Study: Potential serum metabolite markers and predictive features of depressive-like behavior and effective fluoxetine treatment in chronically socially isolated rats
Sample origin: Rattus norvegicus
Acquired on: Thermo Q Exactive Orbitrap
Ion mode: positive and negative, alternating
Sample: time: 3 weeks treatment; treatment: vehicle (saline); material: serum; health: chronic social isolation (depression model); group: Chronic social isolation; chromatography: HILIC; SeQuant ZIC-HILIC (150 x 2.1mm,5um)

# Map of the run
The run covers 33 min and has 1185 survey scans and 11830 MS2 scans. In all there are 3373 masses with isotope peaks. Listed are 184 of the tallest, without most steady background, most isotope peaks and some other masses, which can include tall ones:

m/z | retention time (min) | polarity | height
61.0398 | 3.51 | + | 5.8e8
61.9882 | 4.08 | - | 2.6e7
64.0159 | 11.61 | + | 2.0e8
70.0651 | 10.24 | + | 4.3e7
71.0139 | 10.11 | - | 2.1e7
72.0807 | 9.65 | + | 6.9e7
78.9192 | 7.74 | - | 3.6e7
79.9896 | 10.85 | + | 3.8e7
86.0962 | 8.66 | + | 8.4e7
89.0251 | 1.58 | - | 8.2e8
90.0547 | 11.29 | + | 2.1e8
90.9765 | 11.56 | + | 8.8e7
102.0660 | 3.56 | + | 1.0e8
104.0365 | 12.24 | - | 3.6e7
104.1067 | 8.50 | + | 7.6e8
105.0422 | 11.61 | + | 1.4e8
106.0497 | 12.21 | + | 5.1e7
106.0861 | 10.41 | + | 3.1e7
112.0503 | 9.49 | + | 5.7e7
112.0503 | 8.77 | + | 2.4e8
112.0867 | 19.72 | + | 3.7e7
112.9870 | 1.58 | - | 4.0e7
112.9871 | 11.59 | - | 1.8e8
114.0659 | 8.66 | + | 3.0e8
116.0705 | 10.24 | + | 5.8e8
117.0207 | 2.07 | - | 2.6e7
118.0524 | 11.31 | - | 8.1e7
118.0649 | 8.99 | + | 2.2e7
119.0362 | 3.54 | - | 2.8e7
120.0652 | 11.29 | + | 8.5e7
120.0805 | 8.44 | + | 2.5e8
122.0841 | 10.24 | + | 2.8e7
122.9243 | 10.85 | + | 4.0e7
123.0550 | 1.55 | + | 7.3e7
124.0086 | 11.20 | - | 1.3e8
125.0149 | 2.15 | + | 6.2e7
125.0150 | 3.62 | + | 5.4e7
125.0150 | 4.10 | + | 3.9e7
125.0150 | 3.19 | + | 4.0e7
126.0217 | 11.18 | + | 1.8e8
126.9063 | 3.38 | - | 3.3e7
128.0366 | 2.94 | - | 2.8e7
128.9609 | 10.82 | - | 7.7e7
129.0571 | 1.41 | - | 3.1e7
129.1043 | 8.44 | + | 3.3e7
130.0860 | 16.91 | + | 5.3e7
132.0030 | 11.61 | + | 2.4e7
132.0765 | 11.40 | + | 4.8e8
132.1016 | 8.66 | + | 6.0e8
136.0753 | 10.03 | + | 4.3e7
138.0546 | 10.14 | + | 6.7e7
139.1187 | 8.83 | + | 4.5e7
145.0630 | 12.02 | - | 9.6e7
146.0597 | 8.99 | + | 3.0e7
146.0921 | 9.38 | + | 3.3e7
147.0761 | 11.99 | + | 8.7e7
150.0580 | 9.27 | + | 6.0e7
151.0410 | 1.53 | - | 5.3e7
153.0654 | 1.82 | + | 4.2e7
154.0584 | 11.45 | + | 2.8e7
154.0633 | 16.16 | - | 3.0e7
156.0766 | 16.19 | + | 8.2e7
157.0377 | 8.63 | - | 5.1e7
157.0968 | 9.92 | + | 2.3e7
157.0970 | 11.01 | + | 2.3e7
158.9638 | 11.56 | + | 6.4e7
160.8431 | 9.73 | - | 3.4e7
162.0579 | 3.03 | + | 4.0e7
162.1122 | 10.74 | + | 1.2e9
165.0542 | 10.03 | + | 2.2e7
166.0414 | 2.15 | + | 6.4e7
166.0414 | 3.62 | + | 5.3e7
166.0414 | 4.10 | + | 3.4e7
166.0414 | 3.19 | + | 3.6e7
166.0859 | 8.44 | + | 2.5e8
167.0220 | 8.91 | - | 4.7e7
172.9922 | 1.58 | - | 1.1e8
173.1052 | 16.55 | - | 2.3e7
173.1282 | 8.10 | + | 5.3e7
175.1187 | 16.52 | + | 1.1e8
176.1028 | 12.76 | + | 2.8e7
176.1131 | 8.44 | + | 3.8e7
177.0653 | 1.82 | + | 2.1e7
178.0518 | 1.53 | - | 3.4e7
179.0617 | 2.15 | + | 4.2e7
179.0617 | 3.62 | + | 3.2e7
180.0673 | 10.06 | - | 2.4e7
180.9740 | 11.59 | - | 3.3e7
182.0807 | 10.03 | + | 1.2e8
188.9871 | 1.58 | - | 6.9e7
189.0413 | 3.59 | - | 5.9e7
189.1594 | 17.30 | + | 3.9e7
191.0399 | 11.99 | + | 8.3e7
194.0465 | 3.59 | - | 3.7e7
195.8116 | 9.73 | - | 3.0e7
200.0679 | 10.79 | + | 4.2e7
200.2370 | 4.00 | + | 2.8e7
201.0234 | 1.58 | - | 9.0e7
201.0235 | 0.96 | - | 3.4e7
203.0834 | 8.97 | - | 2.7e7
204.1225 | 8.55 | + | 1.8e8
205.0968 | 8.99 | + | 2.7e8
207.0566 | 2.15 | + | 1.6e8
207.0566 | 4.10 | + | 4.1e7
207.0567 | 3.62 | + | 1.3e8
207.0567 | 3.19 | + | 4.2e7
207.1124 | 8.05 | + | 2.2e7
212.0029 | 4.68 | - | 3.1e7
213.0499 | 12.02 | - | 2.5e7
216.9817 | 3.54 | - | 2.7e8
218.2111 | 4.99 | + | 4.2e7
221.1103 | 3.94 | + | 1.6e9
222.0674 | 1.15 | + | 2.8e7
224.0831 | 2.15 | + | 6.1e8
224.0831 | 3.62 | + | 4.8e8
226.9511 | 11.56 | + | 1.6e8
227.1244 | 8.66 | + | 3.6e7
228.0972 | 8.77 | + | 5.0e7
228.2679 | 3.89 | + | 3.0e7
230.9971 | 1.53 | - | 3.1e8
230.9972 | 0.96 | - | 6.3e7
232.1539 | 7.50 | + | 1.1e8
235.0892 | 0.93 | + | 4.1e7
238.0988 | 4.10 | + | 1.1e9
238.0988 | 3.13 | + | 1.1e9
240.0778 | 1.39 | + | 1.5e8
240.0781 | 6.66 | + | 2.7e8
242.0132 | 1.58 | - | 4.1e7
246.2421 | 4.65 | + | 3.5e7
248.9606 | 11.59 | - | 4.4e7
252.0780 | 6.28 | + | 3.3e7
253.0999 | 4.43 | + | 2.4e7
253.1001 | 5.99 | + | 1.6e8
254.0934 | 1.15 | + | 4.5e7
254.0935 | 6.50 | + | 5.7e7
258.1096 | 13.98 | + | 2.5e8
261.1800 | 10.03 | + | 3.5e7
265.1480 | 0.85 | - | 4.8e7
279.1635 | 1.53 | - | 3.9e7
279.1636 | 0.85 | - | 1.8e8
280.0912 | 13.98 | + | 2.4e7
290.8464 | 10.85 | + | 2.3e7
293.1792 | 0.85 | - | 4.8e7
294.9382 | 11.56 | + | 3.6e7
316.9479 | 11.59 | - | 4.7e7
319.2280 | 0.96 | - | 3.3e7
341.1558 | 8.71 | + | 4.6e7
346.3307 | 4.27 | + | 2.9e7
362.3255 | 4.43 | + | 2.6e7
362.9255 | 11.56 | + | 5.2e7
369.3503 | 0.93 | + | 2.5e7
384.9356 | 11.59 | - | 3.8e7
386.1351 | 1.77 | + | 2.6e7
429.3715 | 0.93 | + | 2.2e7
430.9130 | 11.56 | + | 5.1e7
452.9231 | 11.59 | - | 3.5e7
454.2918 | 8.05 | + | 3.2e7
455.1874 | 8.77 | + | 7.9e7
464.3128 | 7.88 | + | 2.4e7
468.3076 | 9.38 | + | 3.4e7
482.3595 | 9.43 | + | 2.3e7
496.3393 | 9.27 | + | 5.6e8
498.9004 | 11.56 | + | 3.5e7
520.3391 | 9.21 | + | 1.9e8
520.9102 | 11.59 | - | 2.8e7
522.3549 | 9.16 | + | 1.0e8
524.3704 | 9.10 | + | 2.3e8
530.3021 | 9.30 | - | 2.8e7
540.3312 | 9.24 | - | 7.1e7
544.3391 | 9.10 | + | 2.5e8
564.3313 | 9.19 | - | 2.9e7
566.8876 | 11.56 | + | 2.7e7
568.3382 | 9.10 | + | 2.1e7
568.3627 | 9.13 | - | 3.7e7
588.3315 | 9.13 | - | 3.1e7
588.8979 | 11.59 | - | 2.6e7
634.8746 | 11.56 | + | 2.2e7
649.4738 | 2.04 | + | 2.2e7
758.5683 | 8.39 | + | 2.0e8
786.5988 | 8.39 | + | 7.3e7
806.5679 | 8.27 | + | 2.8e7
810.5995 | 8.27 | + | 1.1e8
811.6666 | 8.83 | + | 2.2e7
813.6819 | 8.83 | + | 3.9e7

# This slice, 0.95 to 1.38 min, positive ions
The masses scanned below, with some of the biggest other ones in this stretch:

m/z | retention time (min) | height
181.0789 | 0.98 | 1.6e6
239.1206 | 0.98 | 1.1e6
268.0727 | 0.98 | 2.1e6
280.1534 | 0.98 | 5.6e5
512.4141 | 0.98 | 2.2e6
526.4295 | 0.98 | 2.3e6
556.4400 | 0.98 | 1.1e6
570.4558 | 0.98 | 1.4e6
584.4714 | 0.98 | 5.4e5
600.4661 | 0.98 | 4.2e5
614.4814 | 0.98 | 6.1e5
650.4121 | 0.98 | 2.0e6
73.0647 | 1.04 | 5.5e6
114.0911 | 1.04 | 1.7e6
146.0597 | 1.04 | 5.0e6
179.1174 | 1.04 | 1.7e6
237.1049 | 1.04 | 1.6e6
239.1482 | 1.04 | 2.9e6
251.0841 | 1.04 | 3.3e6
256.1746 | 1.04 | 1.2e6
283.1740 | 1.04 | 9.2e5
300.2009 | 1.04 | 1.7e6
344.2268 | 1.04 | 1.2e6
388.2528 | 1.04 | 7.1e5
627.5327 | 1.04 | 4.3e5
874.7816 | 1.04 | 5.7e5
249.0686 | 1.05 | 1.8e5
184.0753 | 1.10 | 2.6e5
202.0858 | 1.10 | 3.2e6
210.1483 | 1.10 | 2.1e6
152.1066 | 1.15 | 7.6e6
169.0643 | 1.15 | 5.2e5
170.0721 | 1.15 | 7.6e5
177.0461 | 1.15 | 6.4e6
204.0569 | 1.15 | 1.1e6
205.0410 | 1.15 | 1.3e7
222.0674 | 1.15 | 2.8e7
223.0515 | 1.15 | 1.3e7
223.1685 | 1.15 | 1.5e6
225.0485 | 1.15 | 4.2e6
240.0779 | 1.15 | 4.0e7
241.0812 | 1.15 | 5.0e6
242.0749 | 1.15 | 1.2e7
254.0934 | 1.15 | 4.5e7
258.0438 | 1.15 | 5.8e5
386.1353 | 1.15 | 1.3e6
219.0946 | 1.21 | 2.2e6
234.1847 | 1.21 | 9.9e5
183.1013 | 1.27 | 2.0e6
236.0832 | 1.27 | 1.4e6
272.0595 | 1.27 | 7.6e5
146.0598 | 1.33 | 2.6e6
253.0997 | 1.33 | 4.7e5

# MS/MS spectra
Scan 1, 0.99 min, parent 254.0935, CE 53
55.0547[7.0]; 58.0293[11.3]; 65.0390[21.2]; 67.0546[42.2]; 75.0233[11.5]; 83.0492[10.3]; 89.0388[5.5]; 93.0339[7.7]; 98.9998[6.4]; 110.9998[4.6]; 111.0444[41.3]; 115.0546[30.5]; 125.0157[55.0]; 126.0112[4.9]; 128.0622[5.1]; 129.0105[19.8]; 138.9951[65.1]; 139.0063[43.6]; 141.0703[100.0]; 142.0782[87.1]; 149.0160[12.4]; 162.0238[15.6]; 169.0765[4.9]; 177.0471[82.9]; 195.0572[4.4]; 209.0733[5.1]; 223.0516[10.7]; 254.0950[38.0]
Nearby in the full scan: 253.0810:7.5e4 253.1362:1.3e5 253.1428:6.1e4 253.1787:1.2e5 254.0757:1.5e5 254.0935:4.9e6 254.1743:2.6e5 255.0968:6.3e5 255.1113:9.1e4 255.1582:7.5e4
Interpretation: Likely formula C13H16ClNO2 ([M+H]+, ion C13H17ClNO2+). Estimated probability 0.74.
Assigned peaks: 55.0547 C4H7+ (C9H10ClNO2 lost); 58.0293 C2H4NO+ (C11H13ClO lost); 65.0390 C5H5+ (C8H12ClNO2 lost); 67.0546 C5H7+ (C8H10ClNO2 lost); 83.0492 C5H7O+ (C8H10ClNO lost); 89.0388 C7H5+ (C6H12ClNO2 lost); 93.0339 C6H5O+ (C7H12ClNO lost); 98.9998 C5H4Cl+ (C8H13NO2 lost); 110.9998 C6H4Cl+ (C7H13NO2 lost); 111.0444 C6H7O2+ (C7H10ClN lost); 115.0546 C9H7+ (C4H10ClNO2 lost); 125.0157 C7H6Cl+ (C6H11NO2 lost); 126.0112 C6H5ClN+ (C7H12O2 lost); 129.0105 C6H6ClO+ (C7H11NO lost); 138.9951 C7H4ClO+ (C6H13NO lost); 141.0703 C11H9+; 142.0782 C11H10+•; 149.0160 C9H6Cl+ (C4H11NO2 lost); 162.0238 C10H7Cl+•; 177.0471 C11H10Cl+ (C2H7NO2 lost); 195.0572 C11H12ClO+ (C2H5NO lost); 209.0733 C12H14ClO+ (CH3NO lost); 254.0950 C13H17ClNO2+ (precursor)
Ranked candidates for C13H16ClNO2 [M+H]+: Cyclohexanone, 2-(2-chlorophenyl)-6-hydroxy-2-(methylamino), CNC1(c2ccccc2Cl)CCCC(O)C1=O 35%; CNC1(c2ccccc2Cl)CCC(O)CC1=O 12%; none of these 53%

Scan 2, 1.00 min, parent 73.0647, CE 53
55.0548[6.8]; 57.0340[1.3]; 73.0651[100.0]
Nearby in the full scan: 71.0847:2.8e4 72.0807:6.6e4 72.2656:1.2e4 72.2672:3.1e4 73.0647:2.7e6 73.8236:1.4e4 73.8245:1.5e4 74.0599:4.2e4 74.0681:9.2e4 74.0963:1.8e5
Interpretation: Likely formula C4H8O ([M+H]+, ion C4H9O+). Estimated probability 0.96.
Assigned peaks: 55.0548 C4H7+ (H2O lost); 57.0340 C3H5O+ (CH4 lost); 73.0651 C4H9O+ (precursor)
Ranked candidates for C4H8O [M+H]+: Butanone, CCC(C)=O 43%; 2-methylpropanal, CC(C)C=O 18%; Butanal, CCCC=O 6%; none of these 33%

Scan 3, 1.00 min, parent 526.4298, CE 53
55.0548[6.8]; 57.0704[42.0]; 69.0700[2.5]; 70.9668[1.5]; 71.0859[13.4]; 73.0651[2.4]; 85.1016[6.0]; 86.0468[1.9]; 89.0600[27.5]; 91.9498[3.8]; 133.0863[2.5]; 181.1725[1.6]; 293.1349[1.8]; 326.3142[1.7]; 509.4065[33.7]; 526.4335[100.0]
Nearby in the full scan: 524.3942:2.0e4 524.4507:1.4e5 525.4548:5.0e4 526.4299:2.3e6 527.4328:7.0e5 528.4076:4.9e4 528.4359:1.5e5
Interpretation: [M+NH4]+ of C27H56O8; a weak lead is CCCCCCCCCCCCCOCCOCCOCCOCCOCCOCCOCCO or something close to it. Estimated probability 0.51.
Assigned peaks: 55.0548 C4H7+; 57.0704 C4H9+; 69.0700 C5H9+; 71.0859 C5H11+; 73.0651 C4H9O+; 85.1016 C6H13+; 509.4065 C27H57O8+ (NH3 lost); 526.4335 C27H60NO8+ (precursor)

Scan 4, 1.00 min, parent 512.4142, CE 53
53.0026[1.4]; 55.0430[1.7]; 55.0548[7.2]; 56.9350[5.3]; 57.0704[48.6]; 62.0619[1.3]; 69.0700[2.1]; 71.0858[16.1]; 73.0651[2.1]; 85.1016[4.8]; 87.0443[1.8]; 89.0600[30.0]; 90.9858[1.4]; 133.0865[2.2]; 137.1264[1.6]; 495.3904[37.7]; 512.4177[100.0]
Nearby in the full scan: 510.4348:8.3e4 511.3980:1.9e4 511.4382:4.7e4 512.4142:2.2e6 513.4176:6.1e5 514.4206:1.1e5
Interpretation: [M+NH4]+ of C26H54O8; a weak lead is Dodecylheptaglycol, CCCCCCCCCCCCOCCOCCOCCOCCOCCOCCOCCO or something close to it. Estimated probability 0.70.
Assigned peaks: 55.0548 C4H7+; 57.0704 C4H9+; 69.0700 C5H9+; 71.0858 C5H11+; 73.0651 C4H9O+; 85.1016 C6H13+; 89.0600 C4H9O2+; 133.0865 C6H13O3+; 495.3904 C26H55O8+ (NH3 lost); 512.4177 C26H58NO8+ (precursor)

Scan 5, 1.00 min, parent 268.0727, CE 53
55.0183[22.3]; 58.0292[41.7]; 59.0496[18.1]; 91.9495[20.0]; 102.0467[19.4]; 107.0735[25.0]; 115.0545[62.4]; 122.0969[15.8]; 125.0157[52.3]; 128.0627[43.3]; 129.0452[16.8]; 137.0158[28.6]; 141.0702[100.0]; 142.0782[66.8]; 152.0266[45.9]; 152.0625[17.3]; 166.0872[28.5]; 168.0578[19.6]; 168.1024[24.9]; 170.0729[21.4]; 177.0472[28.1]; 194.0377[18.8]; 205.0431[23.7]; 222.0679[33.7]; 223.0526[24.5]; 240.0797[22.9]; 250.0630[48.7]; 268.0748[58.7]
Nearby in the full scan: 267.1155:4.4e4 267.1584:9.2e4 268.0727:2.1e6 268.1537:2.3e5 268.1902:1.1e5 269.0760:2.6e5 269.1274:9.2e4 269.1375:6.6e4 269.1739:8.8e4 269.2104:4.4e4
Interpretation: Tentative composition C13H15ClNO3+. Estimated probability 0.82.
Assigned peaks: 55.0183 C3H3O+; 58.0292 C2H4NO+; 59.0496 C3H7O+; 102.0467 C8H6+•; 107.0735 C7H9N+•; 115.0545 C9H7+ (C4H8ClNO3 lost); 122.0969 C8H12N+ (C5H3ClO3 lost); 125.0157 C7H6Cl+ (C6H9NO3 lost); 128.0627 C10H8+•; 137.0158 C8H6Cl+ (C5H9NO3 lost); 141.0702 C11H9+ (C2H6ClNO3 lost); 142.0782 C11H10+•; 152.0266 C8H7ClN+ (C5H8O3 lost); 152.0625 C12H8+•; 166.0872 C9H12NO2+ (C4H3ClO lost); 168.0578 C9H11ClN+ (C4H4O3 lost); 168.1024 C9H14NO2+ (C4HClO lost); 170.0729 C9H13ClN+ (C4H2O3 lost); 177.0472 C11H10Cl+ (C2H5NO3 lost); 194.0377 C10H9ClNO+ (C3H6O2 lost); 222.0679 C12H13ClNO+ (CH2O2 lost); 223.0526 C12H12ClO2+ (CH3NO lost); 240.0797 C12H15ClNO2+ (CO lost); 250.0630 C13H13ClNO2+ (H2O lost); 268.0748 C13H15ClNO3+ (precursor)

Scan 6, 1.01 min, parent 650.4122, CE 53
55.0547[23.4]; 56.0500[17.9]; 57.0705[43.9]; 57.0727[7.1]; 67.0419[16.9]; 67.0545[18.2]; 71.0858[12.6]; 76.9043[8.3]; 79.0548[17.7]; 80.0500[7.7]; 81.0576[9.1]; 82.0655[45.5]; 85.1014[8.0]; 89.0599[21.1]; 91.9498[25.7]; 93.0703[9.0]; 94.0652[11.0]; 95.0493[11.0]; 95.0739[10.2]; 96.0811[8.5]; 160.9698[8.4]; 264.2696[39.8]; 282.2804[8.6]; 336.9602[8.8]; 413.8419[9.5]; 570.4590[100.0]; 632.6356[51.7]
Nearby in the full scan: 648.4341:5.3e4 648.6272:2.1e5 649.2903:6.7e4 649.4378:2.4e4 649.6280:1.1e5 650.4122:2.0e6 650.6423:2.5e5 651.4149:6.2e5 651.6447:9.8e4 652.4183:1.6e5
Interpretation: Neutral losses: SO3 to 570.4590.

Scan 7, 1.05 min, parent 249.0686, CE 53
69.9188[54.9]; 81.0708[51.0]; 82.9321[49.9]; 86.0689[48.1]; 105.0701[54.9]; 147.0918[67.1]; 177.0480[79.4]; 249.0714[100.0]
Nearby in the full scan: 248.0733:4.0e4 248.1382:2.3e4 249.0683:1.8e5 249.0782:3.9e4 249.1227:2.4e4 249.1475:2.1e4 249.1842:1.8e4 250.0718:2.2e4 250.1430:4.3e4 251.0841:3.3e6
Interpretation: Tentative composition C12H13N2O2S+. Estimated probability 0.55.
Assigned peaks: 81.0708 C6H9+ (C6H4N2O2S lost); 105.0701 C8H9+ (C4H4N2O2S lost); 147.0918 C9H11N2+ (C3H2O2S lost); 177.0480 C9H9N2S+ (C3H4O2 lost); 249.0714 C12H13N2O2S+ (precursor)

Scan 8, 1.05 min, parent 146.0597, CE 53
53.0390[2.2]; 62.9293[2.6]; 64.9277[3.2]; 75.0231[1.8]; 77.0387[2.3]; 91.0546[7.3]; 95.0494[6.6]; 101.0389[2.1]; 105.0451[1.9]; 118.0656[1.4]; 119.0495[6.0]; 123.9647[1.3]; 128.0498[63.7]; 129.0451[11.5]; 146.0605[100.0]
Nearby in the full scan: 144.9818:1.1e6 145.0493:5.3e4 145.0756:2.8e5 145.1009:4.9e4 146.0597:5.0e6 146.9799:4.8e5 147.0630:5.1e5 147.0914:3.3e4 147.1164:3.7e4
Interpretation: The ion is C9H8NO+. Estimated probability 1.00. Class: Isoquinolines and derivatives. Possibly formed in the source.
Assigned peaks: 91.0546 C7H7+ (C2HNO lost); 119.0495 C8H7O+ (HCN lost); 128.0498 C9H6N+ (H2O lost); 146.0605 C9H8NO+ (precursor)

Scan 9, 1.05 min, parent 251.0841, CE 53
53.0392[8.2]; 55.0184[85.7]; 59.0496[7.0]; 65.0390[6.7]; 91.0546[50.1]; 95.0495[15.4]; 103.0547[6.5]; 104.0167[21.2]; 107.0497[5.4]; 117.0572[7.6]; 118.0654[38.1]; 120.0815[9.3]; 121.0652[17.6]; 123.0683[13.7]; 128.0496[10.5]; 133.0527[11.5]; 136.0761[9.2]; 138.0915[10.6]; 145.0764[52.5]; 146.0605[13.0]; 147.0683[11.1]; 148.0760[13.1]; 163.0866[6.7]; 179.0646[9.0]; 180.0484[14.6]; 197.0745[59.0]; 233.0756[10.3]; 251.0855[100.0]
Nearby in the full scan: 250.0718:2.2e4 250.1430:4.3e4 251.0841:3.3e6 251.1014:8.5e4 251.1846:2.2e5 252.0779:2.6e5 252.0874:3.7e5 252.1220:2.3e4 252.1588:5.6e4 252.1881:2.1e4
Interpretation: Likely formula C12H14N2O2S ([M+H]+, ion C12H15N2O2S+). Estimated probability 0.94.
Assigned peaks: 53.0392 C4H5+ (C8H10N2O2S lost); 55.0184 C3H3O+ (C9H12N2OS lost); 59.0496 C3H7O+ (C9H8N2OS lost); 65.0390 C5H5+ (C7H10N2O2S lost); 91.0546 C7H7+ (C5H8N2O2S lost); 95.0495 C6H7O+ (C6H8N2OS lost); 103.0547 C8H7+ (C4H8N2O2S lost); 104.0167 C3H6NOS+ (C9H9NO lost); 107.0497 C7H7O+ (C5H8N2OS lost); 118.0654 C8H8N+ (C4H7NO2S lost); 120.0815 C8H10N+ (C4H5NO2S lost); 121.0652 C8H9O+ (C4H6N2OS lost); 123.0683 C7H9NO+•; 128.0496 C9H6N+ (C3H9NO2S lost); 133.0527 C8H7NO+•; 136.0761 C8H10NO+ (C4H5NOS lost); 138.0915 C8H12NO+ (C4H3NOS lost); 145.0764 C9H9N2+ (C3H6O2S lost); 146.0605 C9H8NO+ (C3H7NOS lost); 147.0683 C9H9NO+•; 148.0760 C9H10NO+ (C3H5NOS lost); 163.0866 C9H11N2O+ (C3H4OS lost); 179.0646 C9H11N2S+ (C3H4O2 lost); 180.0484 C9H10NOS+ (C3H5NO lost); 197.0745 C9H13N2OS+ (C3H2O lost); 233.0756 C12H13N2OS+ (H2O lost); 251.0855 C12H15N2O2S+ (precursor)

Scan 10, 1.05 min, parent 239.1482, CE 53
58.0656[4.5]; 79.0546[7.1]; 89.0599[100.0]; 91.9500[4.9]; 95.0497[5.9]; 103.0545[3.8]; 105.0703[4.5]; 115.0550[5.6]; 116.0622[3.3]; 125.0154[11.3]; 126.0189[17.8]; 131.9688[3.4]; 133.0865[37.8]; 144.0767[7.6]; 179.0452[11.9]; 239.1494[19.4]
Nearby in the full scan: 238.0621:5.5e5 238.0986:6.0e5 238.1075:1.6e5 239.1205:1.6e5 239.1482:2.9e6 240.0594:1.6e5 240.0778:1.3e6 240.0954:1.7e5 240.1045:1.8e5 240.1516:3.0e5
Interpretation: The ion is C10H23O6+. Possibly formed in the source. Estimated probability 1.00.
Assigned peaks: 79.0546 C6H7+; 89.0599 C4H9O2+ (C6H14O4 lost); 95.0497 C6H7O+; 105.0703 C8H9+; 115.0550 C9H7+; 133.0865 C6H13O3+ (C4H10O3 lost); 239.1494 C10H23O6+ (precursor)

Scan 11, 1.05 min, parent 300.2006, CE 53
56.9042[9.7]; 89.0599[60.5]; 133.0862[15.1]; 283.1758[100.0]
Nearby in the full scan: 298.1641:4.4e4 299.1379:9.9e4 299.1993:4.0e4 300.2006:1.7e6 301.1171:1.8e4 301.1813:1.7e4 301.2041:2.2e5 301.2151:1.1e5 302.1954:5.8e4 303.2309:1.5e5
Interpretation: Tentatively Hexaethylene glycol, OCCOCCOCCOCCOCCOCCO (C12H26O7, [M+NH4]+). Estimated probability 0.63.
Assigned peaks: 89.0599 C4H9O2+; 133.0862 C6H13O3+; 283.1758 C12H27O7+ (NH3 lost)
Ranked candidates for C12H26O7 [M+NH4]+: Hexaethylene glycol, OCCOCCOCCOCCOCCOCCO 63%; none of these 37%

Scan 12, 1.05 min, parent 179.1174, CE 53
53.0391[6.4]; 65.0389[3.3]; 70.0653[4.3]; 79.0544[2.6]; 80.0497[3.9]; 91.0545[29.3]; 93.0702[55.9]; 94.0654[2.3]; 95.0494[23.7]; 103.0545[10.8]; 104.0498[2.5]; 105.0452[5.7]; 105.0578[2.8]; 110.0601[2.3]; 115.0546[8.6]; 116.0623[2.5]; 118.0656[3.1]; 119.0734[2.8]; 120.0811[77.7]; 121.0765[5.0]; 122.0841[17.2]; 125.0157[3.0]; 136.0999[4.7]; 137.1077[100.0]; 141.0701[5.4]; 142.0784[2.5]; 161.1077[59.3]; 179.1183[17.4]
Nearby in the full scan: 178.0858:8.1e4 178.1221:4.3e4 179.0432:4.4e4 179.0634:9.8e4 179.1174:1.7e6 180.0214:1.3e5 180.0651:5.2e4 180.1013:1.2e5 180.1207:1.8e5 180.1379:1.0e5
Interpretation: The ion is C10H15N2O+. Estimated probability 1.00.
Assigned peaks: 53.0391 C4H5+ (C6H10N2O lost); 70.0653 C4H8N+ (C6H7NO lost); 91.0545 C7H7+ (C3H8N2O lost); 93.0702 C7H9+ (C3H6N2O lost); 95.0494 C6H7O+ (C4H8N2 lost); 103.0545 C8H7+ (C2H8N2O lost); 105.0452 C6H5N2+ (C4H10O lost); 115.0546 C9H7+; 120.0811 C8H10N+ (C2H5NO lost); 121.0765 C7H9N2+ (C3H6O lost); 137.1077 C8H13N2+ (C2H2O lost); 161.1077 C10H13N2+ (H2O lost); 179.1183 C10H15N2O+ (precursor)

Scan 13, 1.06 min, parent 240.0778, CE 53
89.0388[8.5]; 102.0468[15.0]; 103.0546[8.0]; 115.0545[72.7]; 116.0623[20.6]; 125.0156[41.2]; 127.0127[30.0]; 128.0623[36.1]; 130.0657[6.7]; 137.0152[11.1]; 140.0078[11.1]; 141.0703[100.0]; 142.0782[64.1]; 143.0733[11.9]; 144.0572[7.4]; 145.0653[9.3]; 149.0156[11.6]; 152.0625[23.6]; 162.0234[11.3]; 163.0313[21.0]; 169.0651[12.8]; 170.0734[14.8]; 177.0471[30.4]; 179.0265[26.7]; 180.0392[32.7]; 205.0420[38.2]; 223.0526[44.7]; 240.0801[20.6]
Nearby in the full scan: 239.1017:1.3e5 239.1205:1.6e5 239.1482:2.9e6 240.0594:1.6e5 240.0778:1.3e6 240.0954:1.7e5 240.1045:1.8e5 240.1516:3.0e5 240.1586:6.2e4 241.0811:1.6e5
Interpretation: The ion is C12H15ClNO2+. Estimated probability 0.99.
Assigned peaks: 89.0388 C7H5+ (C5H10ClNO2 lost); 102.0468 C8H6+•; 103.0546 C8H7+ (C4H8ClNO2 lost); 115.0545 C9H7+ (C3H8ClNO2 lost); 116.0623 C9H8+•; 125.0156 C7H6Cl+ (C5H9NO2 lost); 128.0623 C10H8+•; 130.0657 C9H8N+ (C3H7ClO2 lost); 137.0152 C8H6Cl+ (C4H9NO2 lost); 141.0703 C11H9+; 142.0782 C11H10+•; 144.0572 C7H11ClN+ (C5H4O2 lost); 145.0653 C10H9O+ (C2H6ClNO lost); 149.0156 C9H6Cl+ (C3H9NO2 lost); 152.0625 C12H8+•; 162.0234 C10H7Cl+•; 163.0313 C10H8Cl+ (C2H7NO2 lost); 169.0651 C9H12ClN+•; 170.0734 C9H13ClN+ (C3H2O2 lost); 177.0471 C11H10Cl+ (CH5NO2 lost); 179.0265 C10H8ClO+ (C2H7NO lost); 205.0420 C12H10ClO+ (H2O + NH3 lost); 223.0526 C12H12ClO2+ (NH3 lost); 240.0801 C12H15ClNO2+ (precursor)

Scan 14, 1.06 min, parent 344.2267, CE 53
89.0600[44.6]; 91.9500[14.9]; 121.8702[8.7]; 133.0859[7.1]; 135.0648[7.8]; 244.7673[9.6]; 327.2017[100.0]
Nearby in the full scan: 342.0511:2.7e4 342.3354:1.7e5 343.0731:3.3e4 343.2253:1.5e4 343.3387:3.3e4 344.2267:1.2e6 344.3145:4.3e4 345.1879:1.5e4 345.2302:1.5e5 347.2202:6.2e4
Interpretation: [M+NH4]+ of C14H30O8, probably heptaethylene glycol, OCCOCCOCCOCCOCCOCCOCCO. Estimated probability 0.90.
Assigned peaks: 89.0600 C4H9O2+ from *CCOCCO; 133.0859 C6H13O3+ from *CCOCCOCCO; 135.0648 C5H11O4+; 327.2017 C14H31O8+ (NH3 lost)
Ranked candidates for C14H30O8 [M+NH4]+: heptaethylene glycol, OCCOCCOCCOCCOCCOCCOCCO 90%; none of these 10%

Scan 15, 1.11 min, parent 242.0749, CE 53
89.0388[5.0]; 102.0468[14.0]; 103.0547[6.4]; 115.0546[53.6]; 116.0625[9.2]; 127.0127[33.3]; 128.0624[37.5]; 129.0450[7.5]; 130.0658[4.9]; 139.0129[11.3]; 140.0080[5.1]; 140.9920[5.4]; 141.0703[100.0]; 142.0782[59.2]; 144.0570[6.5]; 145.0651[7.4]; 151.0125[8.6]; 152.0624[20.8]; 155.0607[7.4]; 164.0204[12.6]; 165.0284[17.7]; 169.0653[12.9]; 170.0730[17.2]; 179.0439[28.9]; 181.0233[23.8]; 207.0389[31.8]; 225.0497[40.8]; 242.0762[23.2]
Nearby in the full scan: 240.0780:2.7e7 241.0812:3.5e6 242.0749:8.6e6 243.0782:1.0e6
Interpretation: Tentatively Hydroxynorketamine, NC1(c2ccccc2Cl)CCCC(O)C1=O (C12H14ClNO2, [M+H]+). What was isolated is the M+2 isotope of that ion. Estimated probability 0.58.

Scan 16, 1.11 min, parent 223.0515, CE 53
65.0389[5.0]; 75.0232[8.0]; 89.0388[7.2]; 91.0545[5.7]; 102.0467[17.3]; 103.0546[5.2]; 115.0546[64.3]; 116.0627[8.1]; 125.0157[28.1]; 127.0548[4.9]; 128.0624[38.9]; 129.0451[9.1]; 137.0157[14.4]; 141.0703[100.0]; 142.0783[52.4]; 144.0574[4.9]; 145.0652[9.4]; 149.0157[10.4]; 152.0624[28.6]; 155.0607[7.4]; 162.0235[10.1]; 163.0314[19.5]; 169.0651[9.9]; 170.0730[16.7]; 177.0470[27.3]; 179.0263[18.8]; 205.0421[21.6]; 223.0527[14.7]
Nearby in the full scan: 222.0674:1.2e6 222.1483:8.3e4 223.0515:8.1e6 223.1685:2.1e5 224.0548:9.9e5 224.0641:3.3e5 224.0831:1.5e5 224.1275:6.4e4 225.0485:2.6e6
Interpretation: Likely formula C12H11ClO2 ([M+H]+, ion C12H12ClO2+). Estimated probability 0.83.
Assigned peaks: 65.0389 C5H5+ (C7H7ClO2 lost); 89.0388 C7H5+ (C5H7ClO2 lost); 91.0545 C7H7+ (C5H5ClO2 lost); 102.0467 C8H6+•; 103.0546 C8H7+ (C4H5ClO2 lost); 115.0546 C9H7+ (C3H5ClO2 lost); 125.0157 C7H6Cl+ (C5H6O2 lost); 127.0548 C10H7+ (C2H5ClO2 lost); 128.0624 C10H8+•; 137.0157 C8H6Cl+ (C4H6O2 lost); 141.0703 C11H9+ (CH3ClO2 lost); 142.0783 C11H10+•; 145.0652 C10H9O+ (C2H3ClO lost); 149.0157 C9H6Cl+ (C3H6O2 lost); 152.0624 C12H8+•; 162.0235 C10H7Cl+•; 163.0314 C10H8Cl+ (C2H4O2 lost); 169.0651 C12H9O+; 170.0730 C12H10O+•; 177.0470 C11H10Cl+ (CH2O2 lost); 179.0263 C10H8ClO+ (C2H4O lost); 205.0421 C12H10ClO+ (H2O lost); 223.0527 C12H12ClO2+ (precursor)

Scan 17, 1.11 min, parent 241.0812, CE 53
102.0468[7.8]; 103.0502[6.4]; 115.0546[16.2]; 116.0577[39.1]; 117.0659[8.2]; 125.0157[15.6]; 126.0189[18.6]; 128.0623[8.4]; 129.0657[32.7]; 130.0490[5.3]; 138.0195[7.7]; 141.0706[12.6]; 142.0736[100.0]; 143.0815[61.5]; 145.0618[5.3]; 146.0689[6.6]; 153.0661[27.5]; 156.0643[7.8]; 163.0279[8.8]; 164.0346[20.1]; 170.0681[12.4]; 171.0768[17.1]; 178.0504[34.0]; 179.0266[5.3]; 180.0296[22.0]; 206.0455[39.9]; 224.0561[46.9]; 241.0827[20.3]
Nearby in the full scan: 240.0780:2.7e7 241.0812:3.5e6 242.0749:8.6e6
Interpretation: The ion is C12H15ClNO2+. What was isolated is the M+1 isotope of that ion.

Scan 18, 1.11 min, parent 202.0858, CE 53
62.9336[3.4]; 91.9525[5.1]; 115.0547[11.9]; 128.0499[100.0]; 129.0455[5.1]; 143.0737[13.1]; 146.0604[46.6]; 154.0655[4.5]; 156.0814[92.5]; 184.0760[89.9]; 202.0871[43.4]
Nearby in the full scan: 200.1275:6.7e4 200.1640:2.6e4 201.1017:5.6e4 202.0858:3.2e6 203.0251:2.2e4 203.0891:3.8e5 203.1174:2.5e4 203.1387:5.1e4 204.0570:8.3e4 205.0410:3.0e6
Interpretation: Formula only (level 4): C12H11NO2, [M+H]+.
Assigned peaks: 115.0547 C9H7+ (C3H5NO2 lost); 128.0499 C9H6N+ (C3H6O2 lost); 143.0737 C10H9N+•; 146.0604 C9H8NO+ (C3H4O lost); 154.0655 C11H8N+ (CH4O2 lost); 156.0814 C11H10N+ (CH2O2 lost); 184.0760 C12H10NO+ (H2O lost); 202.0871 C12H12NO2+ (precursor)

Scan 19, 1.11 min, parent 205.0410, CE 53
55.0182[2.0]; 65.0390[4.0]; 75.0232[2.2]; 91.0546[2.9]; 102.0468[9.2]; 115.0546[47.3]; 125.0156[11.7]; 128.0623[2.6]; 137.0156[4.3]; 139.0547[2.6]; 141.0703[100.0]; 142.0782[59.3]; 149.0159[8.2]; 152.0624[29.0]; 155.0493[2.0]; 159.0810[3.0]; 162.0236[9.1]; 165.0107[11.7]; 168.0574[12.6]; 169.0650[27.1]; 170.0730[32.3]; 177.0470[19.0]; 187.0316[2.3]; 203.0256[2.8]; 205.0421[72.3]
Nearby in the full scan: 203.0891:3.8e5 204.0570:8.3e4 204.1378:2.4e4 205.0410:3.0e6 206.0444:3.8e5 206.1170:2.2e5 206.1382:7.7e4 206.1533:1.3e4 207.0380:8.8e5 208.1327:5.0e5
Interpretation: Appears at about the same time as scan 16, and the two masses fit one molecule, C12H11ClO2, as [M+H]+ there and [M+H-H2O]+ here. That would make the ion C12H10ClO+.
Assigned peaks: 65.0390 C5H5+ (C7H5ClO lost); 115.0546 C9H7+ (C3H3ClO lost); 125.0156 C7H6Cl+ (C5H4O lost); 137.0156 C8H6Cl+ (C4H4O lost); 141.0703 C11H9+ (CHClO lost); 142.0782 C11H10+•; 149.0159 C9H6Cl+ (C3H4O lost); 152.0624 C12H8+•; 165.0107 C9H6ClO+ (C3H4 lost); 169.0650 C12H9O+ (HCl lost); 170.0730 C12H10O+•; 177.0470 C11H10Cl+ (CO lost); 205.0421 C12H10ClO+ (precursor)

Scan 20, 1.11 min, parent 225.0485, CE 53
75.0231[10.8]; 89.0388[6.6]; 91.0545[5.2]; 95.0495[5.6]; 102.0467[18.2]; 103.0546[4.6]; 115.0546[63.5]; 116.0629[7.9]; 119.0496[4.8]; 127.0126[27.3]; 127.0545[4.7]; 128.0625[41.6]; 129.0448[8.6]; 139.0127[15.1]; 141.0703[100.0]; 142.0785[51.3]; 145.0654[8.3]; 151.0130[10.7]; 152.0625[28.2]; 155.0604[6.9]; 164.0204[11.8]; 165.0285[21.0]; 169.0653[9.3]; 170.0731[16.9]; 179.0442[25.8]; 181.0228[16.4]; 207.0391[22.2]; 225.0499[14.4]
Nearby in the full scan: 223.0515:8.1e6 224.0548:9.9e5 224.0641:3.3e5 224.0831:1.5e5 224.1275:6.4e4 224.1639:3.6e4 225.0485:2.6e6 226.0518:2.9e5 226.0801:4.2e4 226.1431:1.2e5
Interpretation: Likely formula C12H11ClO2 ([M+H]+, ion C12H12ClO2+). What was isolated is the M+2 isotope of that ion. Estimated probability 0.78.

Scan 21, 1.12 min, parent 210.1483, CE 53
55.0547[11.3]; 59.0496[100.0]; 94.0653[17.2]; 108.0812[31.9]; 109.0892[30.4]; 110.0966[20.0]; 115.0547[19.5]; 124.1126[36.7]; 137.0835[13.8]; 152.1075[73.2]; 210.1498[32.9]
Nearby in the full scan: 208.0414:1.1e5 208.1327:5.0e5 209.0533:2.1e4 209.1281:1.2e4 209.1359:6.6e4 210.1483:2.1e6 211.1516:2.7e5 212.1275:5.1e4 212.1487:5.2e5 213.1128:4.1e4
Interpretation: The ion is C12H20NO2+. Estimated probability 0.99.
Assigned peaks: 55.0547 C4H7+ (C8H13NO2 lost); 59.0496 C3H7O+ (C9H13NO lost); 94.0653 C6H8N+ (C6H12O2 lost); 108.0812 C7H10N+ (C5H10O2 lost); 110.0966 C7H12N+ (C5H8O2 lost); 115.0547 C9H7+; 124.1126 C8H14N+ (C4H6O2 lost); 137.0835 C8H11NO+•; 152.1075 C9H14NO+ (C3H6O lost); 210.1498 C12H20NO2+ (precursor)

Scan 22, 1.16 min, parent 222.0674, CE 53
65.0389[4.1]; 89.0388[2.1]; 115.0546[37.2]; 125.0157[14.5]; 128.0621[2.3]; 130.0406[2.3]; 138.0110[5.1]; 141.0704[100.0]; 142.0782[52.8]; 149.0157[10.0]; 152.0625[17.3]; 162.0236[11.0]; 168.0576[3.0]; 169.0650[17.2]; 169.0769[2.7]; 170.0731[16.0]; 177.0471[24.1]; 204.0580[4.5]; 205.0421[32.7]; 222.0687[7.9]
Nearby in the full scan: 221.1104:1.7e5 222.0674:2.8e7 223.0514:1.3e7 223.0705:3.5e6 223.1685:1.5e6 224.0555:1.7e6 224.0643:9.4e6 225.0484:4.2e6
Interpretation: [M+H]+ of C12H12ClNO, probably Dehydronorketamine, NC1(c2ccccc2Cl)CCC=CC1=O. Estimated probability 0.76. Class: Benzene and substituted derivatives.
Assigned peaks: 65.0389 C5H5+ (C7H8ClNO lost); 115.0546 C9H7+ (C3H6ClNO lost); 125.0157 C7H6Cl+ chlorobenzyl; 138.0110 C7H5ClN+ (C5H8O lost); 141.0704 C11H9+ (CH4ClNO lost); 142.0782 C11H10+•; 149.0157 C9H6Cl+ (C3H7NO lost); 152.0625 C12H8+•; 162.0236 C10H7Cl+•; 169.0650 C9H12ClN+•; 177.0471 C11H10Cl+ (CH3NO lost); 204.0580 C12H11ClN+ (H2O lost); 205.0421 C12H10ClO+ (NH3 lost); 222.0687 C12H13ClNO+ (precursor)
Ranked candidates for C12H12ClNO [M+H]+: Dehydronorketamine, NC1(c2ccccc2Cl)CCC=CC1=O 76%; none of these 24%

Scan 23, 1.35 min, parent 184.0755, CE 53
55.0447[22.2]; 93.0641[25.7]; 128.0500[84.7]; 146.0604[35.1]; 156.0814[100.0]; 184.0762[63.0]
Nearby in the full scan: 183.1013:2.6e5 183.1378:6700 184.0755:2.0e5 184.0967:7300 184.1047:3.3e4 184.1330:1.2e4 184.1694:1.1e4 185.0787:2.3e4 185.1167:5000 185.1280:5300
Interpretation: This mass peaks at the same time as that of scan 18, and together they fit one molecule, C12H11NO2, as [M+H]+ there and [M+H-H2O]+ here. The ion is then C12H10NO+.
Assigned peaks: 128.0500 C9H6N+ (C3H4O lost); 146.0604 C9H8NO+ (C3H2 lost); 156.0814 C11H10N+ (CO lost); 184.0762 C12H10NO+ (precursor)

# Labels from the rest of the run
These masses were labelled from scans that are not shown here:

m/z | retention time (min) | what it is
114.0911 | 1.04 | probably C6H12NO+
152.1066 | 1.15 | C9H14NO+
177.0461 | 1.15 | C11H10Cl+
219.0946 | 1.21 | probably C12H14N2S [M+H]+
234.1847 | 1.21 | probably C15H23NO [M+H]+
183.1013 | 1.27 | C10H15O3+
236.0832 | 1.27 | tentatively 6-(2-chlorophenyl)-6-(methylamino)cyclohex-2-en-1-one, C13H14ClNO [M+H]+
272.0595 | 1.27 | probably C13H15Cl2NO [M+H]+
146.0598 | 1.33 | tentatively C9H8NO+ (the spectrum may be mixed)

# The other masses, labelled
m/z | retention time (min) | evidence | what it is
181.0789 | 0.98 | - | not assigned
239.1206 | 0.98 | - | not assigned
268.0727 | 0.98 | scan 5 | tentatively C13H15ClNO3+
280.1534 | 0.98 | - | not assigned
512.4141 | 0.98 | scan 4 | tentatively Dodecylheptaglycol or an isomer, C26H54O8 [M+NH4]+, usually a lab contaminant
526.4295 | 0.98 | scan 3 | tentatively CCCCCCCCCCCCCOCCOCCOCCOCCOCCOCCOCCO or an isomer, C27H56O8 [M+NH4]+, usually a lab contaminant
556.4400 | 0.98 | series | likely a PEG-type polymer or detergent, in a series with steps of C2H4O
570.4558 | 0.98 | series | likely a PEG-type polymer or detergent, in a series with steps of C2H4O
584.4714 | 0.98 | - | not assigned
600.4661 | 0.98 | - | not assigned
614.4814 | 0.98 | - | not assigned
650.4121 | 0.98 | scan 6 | not assigned
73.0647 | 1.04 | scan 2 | probably C4H8O [M+H]+
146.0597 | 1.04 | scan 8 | C9H8NO+
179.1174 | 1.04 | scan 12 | C10H15N2O+
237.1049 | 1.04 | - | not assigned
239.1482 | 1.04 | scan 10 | C10H23O6+
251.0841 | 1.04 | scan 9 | probably C12H14N2O2S [M+H]+
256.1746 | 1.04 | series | likely a PEG-type polymer or detergent, in a series with steps of C2H4O
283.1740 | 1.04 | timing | probably [M+H]+ of the molecule that gives 300.2009 (tentatively Hexaethylene glycol), usually a lab contaminant
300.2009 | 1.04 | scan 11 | tentatively Hexaethylene glycol, C12H26O7 [M+NH4]+, usually a lab contaminant
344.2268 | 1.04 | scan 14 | likely heptaethylene glycol, C14H30O8 [M+NH4]+, usually a lab contaminant
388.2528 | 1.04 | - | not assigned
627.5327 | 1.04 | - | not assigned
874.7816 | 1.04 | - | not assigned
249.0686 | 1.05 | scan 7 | tentatively C12H13N2O2S+
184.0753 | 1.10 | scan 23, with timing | probably [M+H-H2O]+ of the molecule that gives 202.0858 (C12H11NO2)
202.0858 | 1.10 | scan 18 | probably C12H11NO2 [M+H]+
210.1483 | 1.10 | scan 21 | C12H20NO2+
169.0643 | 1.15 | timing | probably an in-source fragment of the molecule that gives 222.0674 (likely Dehydronorketamine)
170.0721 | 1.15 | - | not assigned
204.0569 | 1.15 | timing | probably [M+H-H2O]+ of the molecule that gives 222.0674 (likely Dehydronorketamine)
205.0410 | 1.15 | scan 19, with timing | probably [M+H-NH3]+ of the molecule that gives 222.0674 (likely Dehydronorketamine)
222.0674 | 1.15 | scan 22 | likely Dehydronorketamine, C12H12ClNO [M+H]+
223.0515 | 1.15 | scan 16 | probably C12H11ClO2 [M+H]+
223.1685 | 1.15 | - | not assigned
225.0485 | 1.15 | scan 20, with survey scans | probably an isotope peak of 223.0515
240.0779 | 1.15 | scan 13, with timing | probably [M+NH4]+ of the molecule that gives 223.0515 (C12H11ClO2)
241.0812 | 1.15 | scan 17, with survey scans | probably an isotope peak of 240.0779
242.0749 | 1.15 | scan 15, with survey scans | probably an isotope peak of 240.0779
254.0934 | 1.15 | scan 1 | probably C13H16ClNO2 [M+H]+
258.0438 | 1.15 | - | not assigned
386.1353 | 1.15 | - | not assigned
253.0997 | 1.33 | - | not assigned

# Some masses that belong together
- At 1.04 min, 2 masses probably come from one molecule, tentatively Hexaethylene glycol (C12H26O7), usually a lab contaminant: 300.2009 [M+NH4]+ and 283.1740 [M+H]+.
- At 1.10 min, 2 masses probably come from one molecule, C12H11NO2: 202.0858 [M+H]+ and 184.0753 [M+H-H2O]+.
- At 1.15 min, 4 masses probably come from one molecule, likely Dehydronorketamine (C12H12ClNO): 222.0674 [M+H]+, 204.0569 [M+H-H2O]+, 205.0410 [M+H-NH3]+ and 169.0643 fragment.
- At 1.15 min, 2 masses probably come from one molecule, C12H11ClO2: 223.0515 [M+H]+ and 240.0779 [M+NH4]+.